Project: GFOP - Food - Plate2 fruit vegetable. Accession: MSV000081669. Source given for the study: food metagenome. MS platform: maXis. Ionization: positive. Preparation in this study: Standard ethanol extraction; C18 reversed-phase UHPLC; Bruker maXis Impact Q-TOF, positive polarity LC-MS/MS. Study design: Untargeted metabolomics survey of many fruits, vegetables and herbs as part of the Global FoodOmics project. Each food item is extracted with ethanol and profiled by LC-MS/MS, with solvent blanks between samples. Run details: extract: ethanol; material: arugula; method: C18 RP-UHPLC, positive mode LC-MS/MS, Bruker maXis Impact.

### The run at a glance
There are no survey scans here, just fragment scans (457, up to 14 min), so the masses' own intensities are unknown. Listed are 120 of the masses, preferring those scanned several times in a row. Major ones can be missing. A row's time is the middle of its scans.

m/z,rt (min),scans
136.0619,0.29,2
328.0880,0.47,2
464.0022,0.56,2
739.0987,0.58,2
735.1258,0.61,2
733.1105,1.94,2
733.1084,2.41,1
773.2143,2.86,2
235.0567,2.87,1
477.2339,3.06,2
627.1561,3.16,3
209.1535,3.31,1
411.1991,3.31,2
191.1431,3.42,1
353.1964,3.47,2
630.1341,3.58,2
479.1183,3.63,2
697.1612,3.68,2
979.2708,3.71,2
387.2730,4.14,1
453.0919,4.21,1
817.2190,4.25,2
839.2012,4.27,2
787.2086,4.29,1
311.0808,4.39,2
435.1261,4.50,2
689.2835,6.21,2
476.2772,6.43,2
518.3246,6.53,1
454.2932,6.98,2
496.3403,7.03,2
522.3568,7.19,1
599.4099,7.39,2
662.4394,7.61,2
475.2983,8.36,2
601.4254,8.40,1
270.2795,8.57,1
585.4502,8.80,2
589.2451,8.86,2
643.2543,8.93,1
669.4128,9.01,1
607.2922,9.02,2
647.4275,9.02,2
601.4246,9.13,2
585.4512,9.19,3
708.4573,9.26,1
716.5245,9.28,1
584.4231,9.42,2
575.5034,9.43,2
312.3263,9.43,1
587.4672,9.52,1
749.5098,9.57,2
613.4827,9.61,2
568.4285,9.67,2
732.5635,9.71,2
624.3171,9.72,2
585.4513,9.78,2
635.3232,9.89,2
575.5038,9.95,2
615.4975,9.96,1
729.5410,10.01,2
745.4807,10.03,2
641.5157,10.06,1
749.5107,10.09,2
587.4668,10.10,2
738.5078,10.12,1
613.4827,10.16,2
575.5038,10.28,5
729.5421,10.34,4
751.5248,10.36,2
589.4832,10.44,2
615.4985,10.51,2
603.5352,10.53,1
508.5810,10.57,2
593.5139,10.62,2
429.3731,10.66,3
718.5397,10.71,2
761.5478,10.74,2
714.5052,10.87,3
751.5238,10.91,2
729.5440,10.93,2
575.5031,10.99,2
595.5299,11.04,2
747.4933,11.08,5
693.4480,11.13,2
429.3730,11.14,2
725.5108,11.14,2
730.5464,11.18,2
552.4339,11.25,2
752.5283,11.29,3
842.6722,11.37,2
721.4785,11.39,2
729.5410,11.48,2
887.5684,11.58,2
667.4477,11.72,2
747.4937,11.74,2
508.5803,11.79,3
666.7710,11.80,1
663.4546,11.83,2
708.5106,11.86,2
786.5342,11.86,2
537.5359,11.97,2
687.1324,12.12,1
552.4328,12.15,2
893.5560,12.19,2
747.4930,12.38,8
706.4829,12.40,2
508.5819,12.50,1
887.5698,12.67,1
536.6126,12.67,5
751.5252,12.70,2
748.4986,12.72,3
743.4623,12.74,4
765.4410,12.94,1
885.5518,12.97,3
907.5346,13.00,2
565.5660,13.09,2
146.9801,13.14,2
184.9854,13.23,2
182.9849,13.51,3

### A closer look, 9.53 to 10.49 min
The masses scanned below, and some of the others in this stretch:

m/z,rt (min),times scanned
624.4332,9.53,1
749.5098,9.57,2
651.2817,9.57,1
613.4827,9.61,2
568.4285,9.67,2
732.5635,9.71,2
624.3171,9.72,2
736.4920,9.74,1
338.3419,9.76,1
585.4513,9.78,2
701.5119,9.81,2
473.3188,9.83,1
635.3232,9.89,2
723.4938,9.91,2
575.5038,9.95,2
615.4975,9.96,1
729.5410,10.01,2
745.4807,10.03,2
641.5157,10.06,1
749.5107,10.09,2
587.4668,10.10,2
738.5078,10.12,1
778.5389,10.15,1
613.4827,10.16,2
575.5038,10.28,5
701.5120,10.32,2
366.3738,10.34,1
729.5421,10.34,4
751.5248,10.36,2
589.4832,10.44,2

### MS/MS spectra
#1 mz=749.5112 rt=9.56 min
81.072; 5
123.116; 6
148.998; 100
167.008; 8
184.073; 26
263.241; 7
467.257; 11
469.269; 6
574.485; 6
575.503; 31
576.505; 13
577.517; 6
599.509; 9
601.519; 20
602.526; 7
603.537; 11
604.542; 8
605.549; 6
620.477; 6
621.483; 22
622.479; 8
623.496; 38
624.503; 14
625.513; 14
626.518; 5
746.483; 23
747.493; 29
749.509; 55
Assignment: Ion formula probably C41H75NaO8P+. A better scan would help confirm this.
Chance of each structure for C41H75O8P [M+Na]+:
- CCCCCC=CCC=CCCCCCCCC(=O)OC(COC(=O)CCCCCCCC=CCCCCCCCC)COP(=O)(O)OCC, p=20%
- CCC=CCC=CCC=CCCCCCCCCCC(=O)OC(COC(=O)CCCCCCCCCCCCCCC)COP(=O)(O)OCC, p=11%
- none of these, p=69%
Peaks:
- 749.509 C41H75NaO8P+ (precursor)
- 603.537 C39H71O4+ (C2H4NaO4P lost)
- 601.519 C39H69O4+ (C2H6NaO4P lost)
- 577.517 C35H70NaO4+ (C6H5O4P lost)
- 469.269 C23H43NaO6P+
- 467.257 C25H40O6P+
- 167.008 C2H9NaO5P+
- 148.998 C2H7NaO4P+

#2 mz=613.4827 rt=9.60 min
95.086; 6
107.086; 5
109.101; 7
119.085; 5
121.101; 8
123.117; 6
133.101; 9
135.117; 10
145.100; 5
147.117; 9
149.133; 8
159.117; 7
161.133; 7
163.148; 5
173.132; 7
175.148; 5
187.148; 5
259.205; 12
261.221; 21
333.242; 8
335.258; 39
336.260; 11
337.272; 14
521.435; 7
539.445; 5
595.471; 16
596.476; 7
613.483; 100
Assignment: Ion formula C39H65O5+; adduct and structure open. Class: Glycerolipids.
Peaks:
- 613.483 C39H65O5+ (precursor)
- 595.471 C39H63O4+ (H2O lost)
- 539.445 C36H59O3+ (C3H6O2 lost)
- 521.435 C36H57O2+ (C3H8O3 lost)
- 335.258 C21H35O3+
- 333.242 C21H33O3+
- 261.221 C18H29O+
- 259.205 C18H27O+
- 187.148 C14H19+
- 175.148 C13H19+
- 173.132 C13H17+
- 163.148 C12H19+
- 161.133 C12H17+
- 159.117 C12H15+
- 149.133 C11H17+
- 147.117 C11H15+
- 145.100 C11H13+
- 135.117 C10H15+
- 133.101 C10H13+
- 123.117 C9H15+
- 121.101 C9H13+
- 119.085 C9H11+
- 109.101 C8H13+
- 107.086 C8H11+
- 95.086 C7H11+

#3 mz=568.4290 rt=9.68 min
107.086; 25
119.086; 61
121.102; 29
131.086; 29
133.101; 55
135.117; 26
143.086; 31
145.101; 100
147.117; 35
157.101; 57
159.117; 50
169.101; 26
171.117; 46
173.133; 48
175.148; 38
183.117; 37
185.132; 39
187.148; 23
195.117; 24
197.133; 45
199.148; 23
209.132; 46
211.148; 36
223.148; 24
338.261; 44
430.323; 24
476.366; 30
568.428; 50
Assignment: Small ions: 173.133 C13H17+, 171.117 C13H15+, 169.101 C13H13+, 159.117 C12H15+, 157.101 C12H13+, 147.117 C11H15+, 145.101 C11H13+, 143.086 C11H11+, 135.117 C10H15+, 133.101 C10H13+, 131.086 C10H11+, 121.102 C9H13+, 119.086 C9H11+, 107.086 C8H11+.

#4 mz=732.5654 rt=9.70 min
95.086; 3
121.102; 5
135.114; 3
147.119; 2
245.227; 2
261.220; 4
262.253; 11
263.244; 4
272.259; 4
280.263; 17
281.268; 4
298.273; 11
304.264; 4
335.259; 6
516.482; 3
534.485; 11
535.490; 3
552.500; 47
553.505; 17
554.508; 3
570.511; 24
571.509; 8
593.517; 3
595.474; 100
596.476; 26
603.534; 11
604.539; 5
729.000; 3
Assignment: Ion formula C40H78NO10+; adduct and structure open.
Peaks:
- 603.534 C39H71O4+
- 571.509 C38H67O3+
- 570.511 C34H68NO5+ (C6H10O5 lost)
- 552.500 C34H66NO4+ (C6H12O6 lost)
- 335.259 C21H35O3+
- 304.264 C20H34NO+
- 298.273 C18H36NO2+
- 280.263 C18H34NO+
- 262.253 C18H32N+
- 121.102 C9H13+

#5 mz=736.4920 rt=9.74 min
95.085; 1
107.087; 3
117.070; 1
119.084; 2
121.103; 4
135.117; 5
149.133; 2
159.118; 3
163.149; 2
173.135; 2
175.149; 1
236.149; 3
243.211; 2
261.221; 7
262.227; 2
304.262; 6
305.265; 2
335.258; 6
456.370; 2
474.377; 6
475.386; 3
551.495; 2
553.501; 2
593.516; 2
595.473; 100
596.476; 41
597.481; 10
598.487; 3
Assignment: Level 3: PE 36:6 | C41H70NO8P | [M+H]+.
Peaks:
- 595.473 C39H63O4+ (C2H8NO4P lost)
- 335.258 C21H35O3+
- 261.221 C18H29O+
- 135.117 C10H15+

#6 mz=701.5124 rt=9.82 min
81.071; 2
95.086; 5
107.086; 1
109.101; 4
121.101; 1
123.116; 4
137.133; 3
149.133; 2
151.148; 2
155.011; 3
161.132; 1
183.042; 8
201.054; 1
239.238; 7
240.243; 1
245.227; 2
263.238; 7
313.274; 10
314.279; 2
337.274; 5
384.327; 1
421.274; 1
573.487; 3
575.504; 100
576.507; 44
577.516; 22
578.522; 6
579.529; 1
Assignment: Tentatively 1-palmitoyl-2-linoleoyl-glycero-3-phosphoethanol, CCCCCC=CCC=CCCCCCCCC(=O)OC(COC(=O)CCCCCCCCCCCCCCC)COP(=O)(O)OCC or a related isomer (C39H73O8P, [M+H]+). Class: Glycerophospholipids.
Peaks:
- 575.504 C37H67O4+ (C2H7O4P lost)
- 337.274 C21H37O3+
- 313.274 C19H37O3+
- 263.238 C18H31O+
- 183.042 C5H12O5P+
- 109.101 C8H13+
- 95.086 C7H11+

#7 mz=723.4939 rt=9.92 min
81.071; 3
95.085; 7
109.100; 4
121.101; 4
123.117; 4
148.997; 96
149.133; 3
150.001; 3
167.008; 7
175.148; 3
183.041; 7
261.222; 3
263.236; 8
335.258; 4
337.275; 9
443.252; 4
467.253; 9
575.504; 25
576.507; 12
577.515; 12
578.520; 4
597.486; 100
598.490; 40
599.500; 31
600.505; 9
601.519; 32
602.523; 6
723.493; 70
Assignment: Ion formula probably C41H72O8P+. A better scan would help confirm this.

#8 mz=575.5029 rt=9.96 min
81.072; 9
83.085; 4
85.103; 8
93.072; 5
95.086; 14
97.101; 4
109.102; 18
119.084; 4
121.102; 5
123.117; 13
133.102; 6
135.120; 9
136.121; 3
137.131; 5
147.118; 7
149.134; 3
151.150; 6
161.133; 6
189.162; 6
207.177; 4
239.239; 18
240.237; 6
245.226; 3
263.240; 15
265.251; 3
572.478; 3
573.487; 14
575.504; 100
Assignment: Ion formula probably C37H67O4+. The call may need more than this one scan.

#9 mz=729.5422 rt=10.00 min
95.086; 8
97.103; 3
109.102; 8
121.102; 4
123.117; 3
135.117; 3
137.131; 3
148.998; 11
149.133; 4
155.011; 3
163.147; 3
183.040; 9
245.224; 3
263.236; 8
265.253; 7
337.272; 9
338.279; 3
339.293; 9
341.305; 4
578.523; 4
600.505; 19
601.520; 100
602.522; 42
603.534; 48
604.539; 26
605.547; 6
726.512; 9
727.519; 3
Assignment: Tentatively CCCCCC=CCC=CCCCCCCCC(=O)OC(COC(=O)CCCCCCCCCCCCCCCCC)COP(=O)(O)OCC or a related isomer (C41H77O8P, [M+H]+).
Peaks:
- 603.534 C39H71O4+ (C2H7O4P lost)
- 601.520 C39H69O4+
- 341.305 C21H41O3+
- 265.253 C18H33O+
- 263.236 C18H31O+
- 109.102 C8H13+
- 95.086 C7H11+

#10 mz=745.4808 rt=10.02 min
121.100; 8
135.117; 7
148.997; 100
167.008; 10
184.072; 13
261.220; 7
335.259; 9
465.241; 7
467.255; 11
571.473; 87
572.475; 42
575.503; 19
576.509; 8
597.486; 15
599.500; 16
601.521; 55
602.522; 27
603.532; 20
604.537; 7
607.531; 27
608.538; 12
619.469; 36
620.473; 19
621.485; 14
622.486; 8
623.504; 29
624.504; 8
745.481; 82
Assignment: Ion formula probably C41H71NaO8P+.
Peaks:
- 745.481 C41H71NaO8P+ (precursor)
- 621.485 C39H66NaO4+ (C2H5O4P lost)
- 607.531 C38H71O5+ (C3NaO3P lost)
- 601.521 C39H69O4+ (C2H2NaO4P lost)
- 599.500 C37H68NaO4+ (C4H3O4P lost)
- 571.473 C37H63O4+ (C4H8NaO4P lost)
- 465.241 C25H38O6P+
- 335.259 C21H35O3+
- 167.008 C2H9NaO5P+
- 148.997 C2H7NaO4P+
- 135.117 C10H15+
- 121.100 C9H13+

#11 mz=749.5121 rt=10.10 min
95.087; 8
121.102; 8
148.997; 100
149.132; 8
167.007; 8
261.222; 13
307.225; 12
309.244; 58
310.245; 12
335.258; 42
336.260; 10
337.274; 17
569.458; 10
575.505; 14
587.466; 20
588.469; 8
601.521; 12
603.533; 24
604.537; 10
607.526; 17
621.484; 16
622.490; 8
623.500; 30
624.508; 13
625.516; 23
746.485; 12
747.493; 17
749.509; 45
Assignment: C41H75NaO8P+; most likely C41H75O8P as [M+Na]+. No structure assigned. A better scan would help confirm this.
Peaks:
- 749.509 C41H75NaO8P+ (precursor)
- 625.516 C39H70NaO4+ (C2H5O4P lost)
- 607.526 C36H72NaO5+ (C5H3O3P lost)
- 601.521 C39H69O4+ (C2H6NaO4P lost)
- 575.505 C37H67O4+ (C4H8NaO4P lost)
- 569.458 C37H61O4+
- 337.274 C21H37O3+
- 335.258 C21H35O3+
- 309.244 C19H33O3+
- 307.225 C17H32NaO3+
- 261.222 C18H29O+
- 149.132 C11H17+
- 148.997 C2H7NaO4P+

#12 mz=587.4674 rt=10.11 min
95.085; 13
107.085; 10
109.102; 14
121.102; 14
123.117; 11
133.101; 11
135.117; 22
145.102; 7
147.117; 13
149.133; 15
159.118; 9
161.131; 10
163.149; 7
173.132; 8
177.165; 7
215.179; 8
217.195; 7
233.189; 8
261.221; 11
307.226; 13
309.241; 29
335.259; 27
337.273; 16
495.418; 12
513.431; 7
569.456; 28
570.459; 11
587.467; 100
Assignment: Ion formula probably C37H63O5+.
Peaks:
- 587.467 C37H63O5+ (precursor)
- 569.456 C37H61O4+ (H2O lost)
- 513.431 C34H57O3+ (C3H6O2 lost)
- 495.418 C34H55O2+ (C3H8O3 lost)
- 337.273 C21H37O3+
- 335.259 C21H35O3+
- 309.241 C19H33O3+
- 307.226 C19H31O3+
- 261.221 C18H29O+
- 217.195 C16H25+
- 215.179 C16H23+
- 173.132 C13H17+
- 163.149 C12H19+
- 159.118 C12H15+
- 149.133 C11H17+
- 147.117 C11H15+
- 145.102 C11H13+
- 135.117 C10H15+
- 133.101 C10H13+
- 123.117 C9H15+
- 121.102 C9H13+
- 109.102 C8H13+
- 107.085 C8H11+
- 95.085 C7H11+

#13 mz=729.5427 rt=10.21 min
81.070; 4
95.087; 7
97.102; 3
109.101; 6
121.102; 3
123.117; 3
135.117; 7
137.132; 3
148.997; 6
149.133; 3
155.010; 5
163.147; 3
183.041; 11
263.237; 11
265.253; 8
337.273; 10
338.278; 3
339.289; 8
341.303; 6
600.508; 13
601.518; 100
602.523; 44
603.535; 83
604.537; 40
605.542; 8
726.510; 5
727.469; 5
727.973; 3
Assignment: Tentatively CCCCCC=CCC=CCCCCCCCC(=O)OC(COC(=O)CCCCCCCCCCCCCCCCC)COP(=O)(O)OCC or a related isomer (C41H77O8P, [M+H]+).
Peaks:
- 603.535 C39H71O4+ (C2H7O4P lost)
- 601.518 C39H69O4+
- 339.289 C21H39O3+
- 337.273 C21H37O3+
- 265.253 C18H33O+
- 263.237 C18H31O+
- 183.041 C5H12O5P+
- 155.010 C3H8O5P+
- 135.117 C10H15+
- 109.101 C8H13+
- 81.070 C6H9+

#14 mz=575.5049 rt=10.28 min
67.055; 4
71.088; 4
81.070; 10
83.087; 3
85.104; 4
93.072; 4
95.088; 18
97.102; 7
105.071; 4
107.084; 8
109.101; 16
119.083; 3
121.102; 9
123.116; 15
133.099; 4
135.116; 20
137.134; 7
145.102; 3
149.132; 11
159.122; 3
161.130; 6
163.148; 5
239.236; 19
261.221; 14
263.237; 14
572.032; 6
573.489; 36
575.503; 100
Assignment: Small ions: 163.148 C12H19+, 145.102 C11H13+, 123.116 C9H15+, 121.102 C9H13+, 109.101 C8H13+, 97.102 C7H13+, 81.070 C6H9+.

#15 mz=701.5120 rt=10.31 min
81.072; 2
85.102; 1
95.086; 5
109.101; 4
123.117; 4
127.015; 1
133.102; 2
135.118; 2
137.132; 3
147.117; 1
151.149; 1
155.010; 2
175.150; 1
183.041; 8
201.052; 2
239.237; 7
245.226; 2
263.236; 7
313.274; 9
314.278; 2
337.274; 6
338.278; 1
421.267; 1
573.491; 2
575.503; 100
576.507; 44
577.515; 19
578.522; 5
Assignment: Tentatively 1-palmitoyl-2-linoleoyl-glycero-3-phosphoethanol, CCCCCC=CCC=CCCCCCCCC(=O)OC(COC(=O)CCCCCCCCCCCCCCC)COP(=O)(O)OCC or a related isomer (C39H73O8P, [M+H]+).
Peaks:
- 575.503 C37H67O4+ (C2H7O4P lost)
- 337.274 C21H37O3+
- 313.274 C19H37O3+
- 263.236 C18H31O+
- 239.237 C16H31O+
- 183.041 C5H12O5P+
- 123.117 C9H15+
- 95.086 C7H11+

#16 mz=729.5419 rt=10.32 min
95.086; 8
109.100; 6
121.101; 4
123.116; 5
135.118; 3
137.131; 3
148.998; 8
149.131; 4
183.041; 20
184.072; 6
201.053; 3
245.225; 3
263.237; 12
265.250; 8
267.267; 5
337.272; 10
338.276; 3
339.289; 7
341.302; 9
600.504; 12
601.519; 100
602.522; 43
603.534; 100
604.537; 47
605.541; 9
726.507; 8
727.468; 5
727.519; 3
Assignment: Tentatively CCCCCC=CCC=CCCCCCCCC(=O)OC(COC(=O)CCCCCCCCCCCCCCCCC)COP(=O)(O)OCC or a related isomer (C41H77O8P, [M+H]+).
Peaks:
- 603.534 C39H71O4+ (C2H7O4P lost)
- 601.519 C39H69O4+
- 339.289 C21H39O3+
- 337.272 C21H37O3+
- 267.267 C18H35O+
- 263.237 C18H31O+
- 183.041 C5H12O5P+
- 123.116 C9H15+
- 109.100 C8H13+
- 95.086 C7H11+

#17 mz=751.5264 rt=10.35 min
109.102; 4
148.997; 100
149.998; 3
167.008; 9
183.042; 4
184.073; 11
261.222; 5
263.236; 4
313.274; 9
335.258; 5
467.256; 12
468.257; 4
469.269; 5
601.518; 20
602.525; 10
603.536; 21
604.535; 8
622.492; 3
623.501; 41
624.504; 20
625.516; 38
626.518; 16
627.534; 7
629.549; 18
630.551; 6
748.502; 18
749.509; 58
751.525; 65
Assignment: Comes out with scan 13, and the two masses fit one molecule, C41H77O8P, as [M+H]+ there and [M+Na]+ here. So this ion is probably C41H77NaO8P+.
Peaks:
- 751.525 C41H77NaO8P+ (precursor)
- 629.549 C39H74NaO4+ (C2H3O4P lost)
- 627.534 C39H72NaO4+ (C2H5O4P lost)
- 603.536 C39H71O4+ (C2H6NaO4P lost)
- 469.269 C23H43NaO6P+
- 335.258 C21H35O3+
- 313.274 C19H37O3+
- 263.236 C18H31O+
- 261.222 C18H29O+
- 167.008 C2H9NaO5P+
- 148.997 C2H7NaO4P+
- 109.102 C8H13+

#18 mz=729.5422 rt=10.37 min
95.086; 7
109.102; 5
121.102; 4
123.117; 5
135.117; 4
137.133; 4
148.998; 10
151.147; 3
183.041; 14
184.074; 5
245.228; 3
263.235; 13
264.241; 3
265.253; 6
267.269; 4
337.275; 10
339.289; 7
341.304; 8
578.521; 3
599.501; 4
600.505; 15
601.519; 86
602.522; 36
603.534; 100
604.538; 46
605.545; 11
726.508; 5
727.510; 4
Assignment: Tentatively CCCCCC=CCC=CCCCCCCCC(=O)OC(COC(=O)CCCCCCCCCCCCCCCCC)COP(=O)(O)OCC or a related isomer (C41H77O8P, [M+H]+).
Peaks:
- 603.534 C39H71O4+ (C2H7O4P lost)
- 601.519 C39H69O4+
- 341.304 C21H41O3+
- 339.289 C21H39O3+
- 337.275 C21H37O3+
- 267.269 C18H35O+
- 265.253 C18H33O+
- 183.041 C5H12O5P+
- 135.117 C10H15+
- 123.117 C9H15+
- 109.102 C8H13+
- 95.086 C7H11+

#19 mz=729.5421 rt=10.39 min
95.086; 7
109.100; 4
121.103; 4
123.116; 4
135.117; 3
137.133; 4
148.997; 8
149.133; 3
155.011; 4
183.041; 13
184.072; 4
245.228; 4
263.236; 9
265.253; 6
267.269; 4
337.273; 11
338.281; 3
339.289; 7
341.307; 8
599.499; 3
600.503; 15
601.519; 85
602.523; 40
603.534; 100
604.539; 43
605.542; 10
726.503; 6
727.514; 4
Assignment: Tentatively CCCCCC=CCC=CCCCCCCCC(=O)OC(COC(=O)CCCCCCCCCCCCCCCCC)COP(=O)(O)OCC or a related isomer (C41H77O8P, [M+H]+).
Peaks:
- 603.534 C39H71O4+ (C2H7O4P lost)
- 601.519 C39H69O4+
- 339.289 C21H39O3+
- 337.273 C21H37O3+
- 267.269 C18H35O+
- 265.253 C18H33O+
- 263.236 C18H31O+
- 183.041 C5H12O5P+
- 137.133 C10H17+
- 95.086 C7H11+

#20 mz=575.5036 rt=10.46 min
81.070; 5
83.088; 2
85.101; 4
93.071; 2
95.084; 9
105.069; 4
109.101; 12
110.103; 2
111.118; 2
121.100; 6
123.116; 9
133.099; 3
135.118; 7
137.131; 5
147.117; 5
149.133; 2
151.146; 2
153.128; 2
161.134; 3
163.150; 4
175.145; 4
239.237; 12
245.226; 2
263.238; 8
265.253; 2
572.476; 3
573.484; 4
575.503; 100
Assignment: Ion formula probably C37H67O4+. A better scan would help confirm this.
Peaks:
- 575.503 C37H67O4+ (precursor)
- 265.253 C18H33O+
- 263.238 C18H31O+
- 245.226 C18H29+
- 239.237 C16H31O+
- 153.128 C10H17O+
- 149.133 C11H17+
- 147.117 C11H15+
- 123.116 C9H15+
- 109.101 C8H13+
- 93.071 C7H9+
- 85.101 C6H13+
- 81.070 C6H9+

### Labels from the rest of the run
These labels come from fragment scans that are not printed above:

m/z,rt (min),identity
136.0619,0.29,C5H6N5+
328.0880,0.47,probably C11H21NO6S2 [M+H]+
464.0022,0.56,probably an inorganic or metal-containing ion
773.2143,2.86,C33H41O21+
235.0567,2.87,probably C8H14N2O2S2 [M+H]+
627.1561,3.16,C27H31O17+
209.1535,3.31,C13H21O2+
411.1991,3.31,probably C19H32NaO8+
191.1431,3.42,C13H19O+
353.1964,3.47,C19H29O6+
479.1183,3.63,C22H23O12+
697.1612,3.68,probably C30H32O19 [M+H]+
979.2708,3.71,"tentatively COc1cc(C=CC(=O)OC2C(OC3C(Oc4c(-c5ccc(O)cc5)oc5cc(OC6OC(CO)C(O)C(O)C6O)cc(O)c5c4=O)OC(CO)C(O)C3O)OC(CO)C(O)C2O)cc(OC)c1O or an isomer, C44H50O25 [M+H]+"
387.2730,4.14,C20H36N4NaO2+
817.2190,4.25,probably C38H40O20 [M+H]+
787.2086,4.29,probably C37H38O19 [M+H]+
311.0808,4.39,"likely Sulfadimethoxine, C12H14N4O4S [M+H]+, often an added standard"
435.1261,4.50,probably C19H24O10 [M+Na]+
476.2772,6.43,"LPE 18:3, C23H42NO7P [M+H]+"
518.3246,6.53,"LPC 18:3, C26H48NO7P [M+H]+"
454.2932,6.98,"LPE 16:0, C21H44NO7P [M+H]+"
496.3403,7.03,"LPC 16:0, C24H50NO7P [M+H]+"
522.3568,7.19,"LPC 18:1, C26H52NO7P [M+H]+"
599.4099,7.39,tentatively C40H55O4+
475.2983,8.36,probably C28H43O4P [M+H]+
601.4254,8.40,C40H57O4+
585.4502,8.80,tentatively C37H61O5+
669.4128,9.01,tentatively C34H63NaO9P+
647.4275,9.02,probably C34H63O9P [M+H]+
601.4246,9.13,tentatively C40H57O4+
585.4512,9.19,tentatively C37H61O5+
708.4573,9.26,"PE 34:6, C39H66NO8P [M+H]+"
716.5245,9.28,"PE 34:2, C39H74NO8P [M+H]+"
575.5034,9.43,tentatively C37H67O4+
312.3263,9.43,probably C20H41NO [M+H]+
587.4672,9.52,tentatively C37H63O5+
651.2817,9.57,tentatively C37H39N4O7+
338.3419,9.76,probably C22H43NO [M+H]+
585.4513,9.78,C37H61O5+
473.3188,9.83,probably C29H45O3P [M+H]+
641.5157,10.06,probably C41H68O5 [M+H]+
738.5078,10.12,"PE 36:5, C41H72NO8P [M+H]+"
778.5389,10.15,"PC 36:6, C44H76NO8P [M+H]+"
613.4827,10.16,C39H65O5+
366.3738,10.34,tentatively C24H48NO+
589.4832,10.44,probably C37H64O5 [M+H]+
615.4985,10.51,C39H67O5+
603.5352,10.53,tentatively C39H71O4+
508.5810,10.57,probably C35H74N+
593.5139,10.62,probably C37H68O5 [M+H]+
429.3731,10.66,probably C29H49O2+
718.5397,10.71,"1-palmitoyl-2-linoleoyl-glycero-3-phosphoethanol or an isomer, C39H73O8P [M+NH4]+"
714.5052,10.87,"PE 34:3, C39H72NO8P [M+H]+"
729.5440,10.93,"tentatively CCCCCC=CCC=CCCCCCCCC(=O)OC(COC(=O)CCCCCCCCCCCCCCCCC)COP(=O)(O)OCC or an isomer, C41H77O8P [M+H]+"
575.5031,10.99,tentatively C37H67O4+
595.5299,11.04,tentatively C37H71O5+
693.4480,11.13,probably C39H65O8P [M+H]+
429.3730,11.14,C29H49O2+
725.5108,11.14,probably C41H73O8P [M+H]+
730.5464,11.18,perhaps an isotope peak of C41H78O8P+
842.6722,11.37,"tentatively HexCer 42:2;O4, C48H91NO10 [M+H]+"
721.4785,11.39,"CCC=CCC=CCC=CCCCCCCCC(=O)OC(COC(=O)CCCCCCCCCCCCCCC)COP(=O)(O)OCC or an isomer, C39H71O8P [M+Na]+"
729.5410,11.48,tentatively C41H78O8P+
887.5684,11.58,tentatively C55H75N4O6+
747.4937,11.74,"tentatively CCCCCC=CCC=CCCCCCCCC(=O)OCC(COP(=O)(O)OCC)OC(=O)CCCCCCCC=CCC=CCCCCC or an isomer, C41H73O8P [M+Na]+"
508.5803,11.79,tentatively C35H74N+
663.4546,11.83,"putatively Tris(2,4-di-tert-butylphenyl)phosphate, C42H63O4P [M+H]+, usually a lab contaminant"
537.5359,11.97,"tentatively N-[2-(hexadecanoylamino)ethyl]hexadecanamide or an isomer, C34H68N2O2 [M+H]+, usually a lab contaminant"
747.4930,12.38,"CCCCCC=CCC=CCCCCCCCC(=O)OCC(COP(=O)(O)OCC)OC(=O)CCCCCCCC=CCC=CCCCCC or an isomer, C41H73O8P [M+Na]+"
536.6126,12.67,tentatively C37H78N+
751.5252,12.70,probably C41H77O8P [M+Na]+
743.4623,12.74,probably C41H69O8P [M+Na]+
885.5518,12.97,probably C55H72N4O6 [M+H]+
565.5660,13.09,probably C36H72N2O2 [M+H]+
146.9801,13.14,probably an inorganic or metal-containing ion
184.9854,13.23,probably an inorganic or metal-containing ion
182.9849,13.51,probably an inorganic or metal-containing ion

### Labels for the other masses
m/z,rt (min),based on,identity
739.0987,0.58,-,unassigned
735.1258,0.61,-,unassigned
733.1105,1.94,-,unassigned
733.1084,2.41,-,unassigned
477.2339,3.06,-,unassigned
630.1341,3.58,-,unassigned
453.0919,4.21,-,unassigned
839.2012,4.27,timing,probably [M+Na]+ of the molecule that gives 817.2190 (C38H40O20)
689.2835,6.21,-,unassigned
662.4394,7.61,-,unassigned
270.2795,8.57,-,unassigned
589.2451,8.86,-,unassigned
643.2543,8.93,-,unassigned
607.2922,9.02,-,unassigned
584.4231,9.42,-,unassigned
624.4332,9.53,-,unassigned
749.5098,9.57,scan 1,tentatively C41H75NaO8P+
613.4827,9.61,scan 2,C39H65O5+
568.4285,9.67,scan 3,unassigned
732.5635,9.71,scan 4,C40H78NO10+
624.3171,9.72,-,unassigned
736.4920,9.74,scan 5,"PE 36:6, C41H70NO8P [M+H]+"
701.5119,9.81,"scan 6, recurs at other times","tentatively 1-palmitoyl-2-linoleoyl-glycero-3-phosphoethanol or an isomer, C39H73O8P [M+H]+ (perhaps background, or a peak's tail)"
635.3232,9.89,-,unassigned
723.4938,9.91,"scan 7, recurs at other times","tentatively C41H72O8P+ (perhaps background, or a peak's tail)"
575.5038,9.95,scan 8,tentatively C37H67O4+
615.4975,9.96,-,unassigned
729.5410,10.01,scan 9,"tentatively CCCCCC=CCC=CCCCCCCCC(=O)OC(COC(=O)CCCCCCCCCCCCCCCCC)COP(=O)(O)OCC or an isomer, C41H77O8P [M+H]+"
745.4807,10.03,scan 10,tentatively C41H71NaO8P+
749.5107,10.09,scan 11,probably C41H75O8P [M+Na]+
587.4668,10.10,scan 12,tentatively C37H63O5+
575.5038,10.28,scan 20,tentatively C37H67O4+
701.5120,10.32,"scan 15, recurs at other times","tentatively 1-palmitoyl-2-linoleoyl-glycero-3-phosphoethanol or an isomer, C39H73O8P [M+H]+ (perhaps background, or a peak's tail)"
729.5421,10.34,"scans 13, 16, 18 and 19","tentatively CCCCCC=CCC=CCCCCCCCC(=O)OC(COC(=O)CCCCCCCCCCCCCCCCC)COP(=O)(O)OCC or an isomer, C41H77O8P [M+H]+"
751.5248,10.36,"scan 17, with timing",probably [M+Na]+ of the molecule that gives 729.5421 (C41H77O8P)
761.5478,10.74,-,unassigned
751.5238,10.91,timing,probably [M+Na]+ of the molecule that gives 729.5440 (C41H77O8P)
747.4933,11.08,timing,probably [M+Na]+ of the molecule that gives 725.5108 (C41H73O8P)
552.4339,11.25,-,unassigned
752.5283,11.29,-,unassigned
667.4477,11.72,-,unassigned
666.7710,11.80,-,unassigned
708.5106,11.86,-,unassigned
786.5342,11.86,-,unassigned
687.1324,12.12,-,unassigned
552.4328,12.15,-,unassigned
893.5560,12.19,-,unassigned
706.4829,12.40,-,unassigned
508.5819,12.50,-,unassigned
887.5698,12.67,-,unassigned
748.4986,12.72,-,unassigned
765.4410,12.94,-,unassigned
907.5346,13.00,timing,probably [M+Na]+ of the molecule that gives 885.5518 (C55H72N4O6)

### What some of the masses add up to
- At 4.25 min, 2 masses probably come from one molecule, C38H40O20: 817.2190 [M+H]+ and 839.2012 [M+Na]+.
- At 10.34 min, 2 masses probably come from one molecule, tentatively CCCCCC=CCC=CCCCCCCCC(=O)OC(COC(=O)CCCCCCCCCCCCCCCCC)COP(=O)(O)OCC or an isomer (C41H77O8P): 729.5421 [M+H]+ and 751.5248 [M+Na]+.
- At 10.93 min, 2 masses probably come from one molecule, tentatively CCCCCC=CCC=CCCCCCCCC(=O)OC(COC(=O)CCCCCCCCCCCCCCCCC)COP(=O)(O)OCC or an isomer (C41H77O8P): 729.5440 [M+H]+ and 751.5238 [M+Na]+.
- At 11.14 min, 2 masses probably come from one molecule, C41H73O8P: 725.5108 [M+H]+ and 747.4933 [M+Na]+.
- At 12.97 min, 2 masses probably come from one molecule, C55H72N4O6: 885.5518 [M+H]+ and 907.5346 [M+Na]+.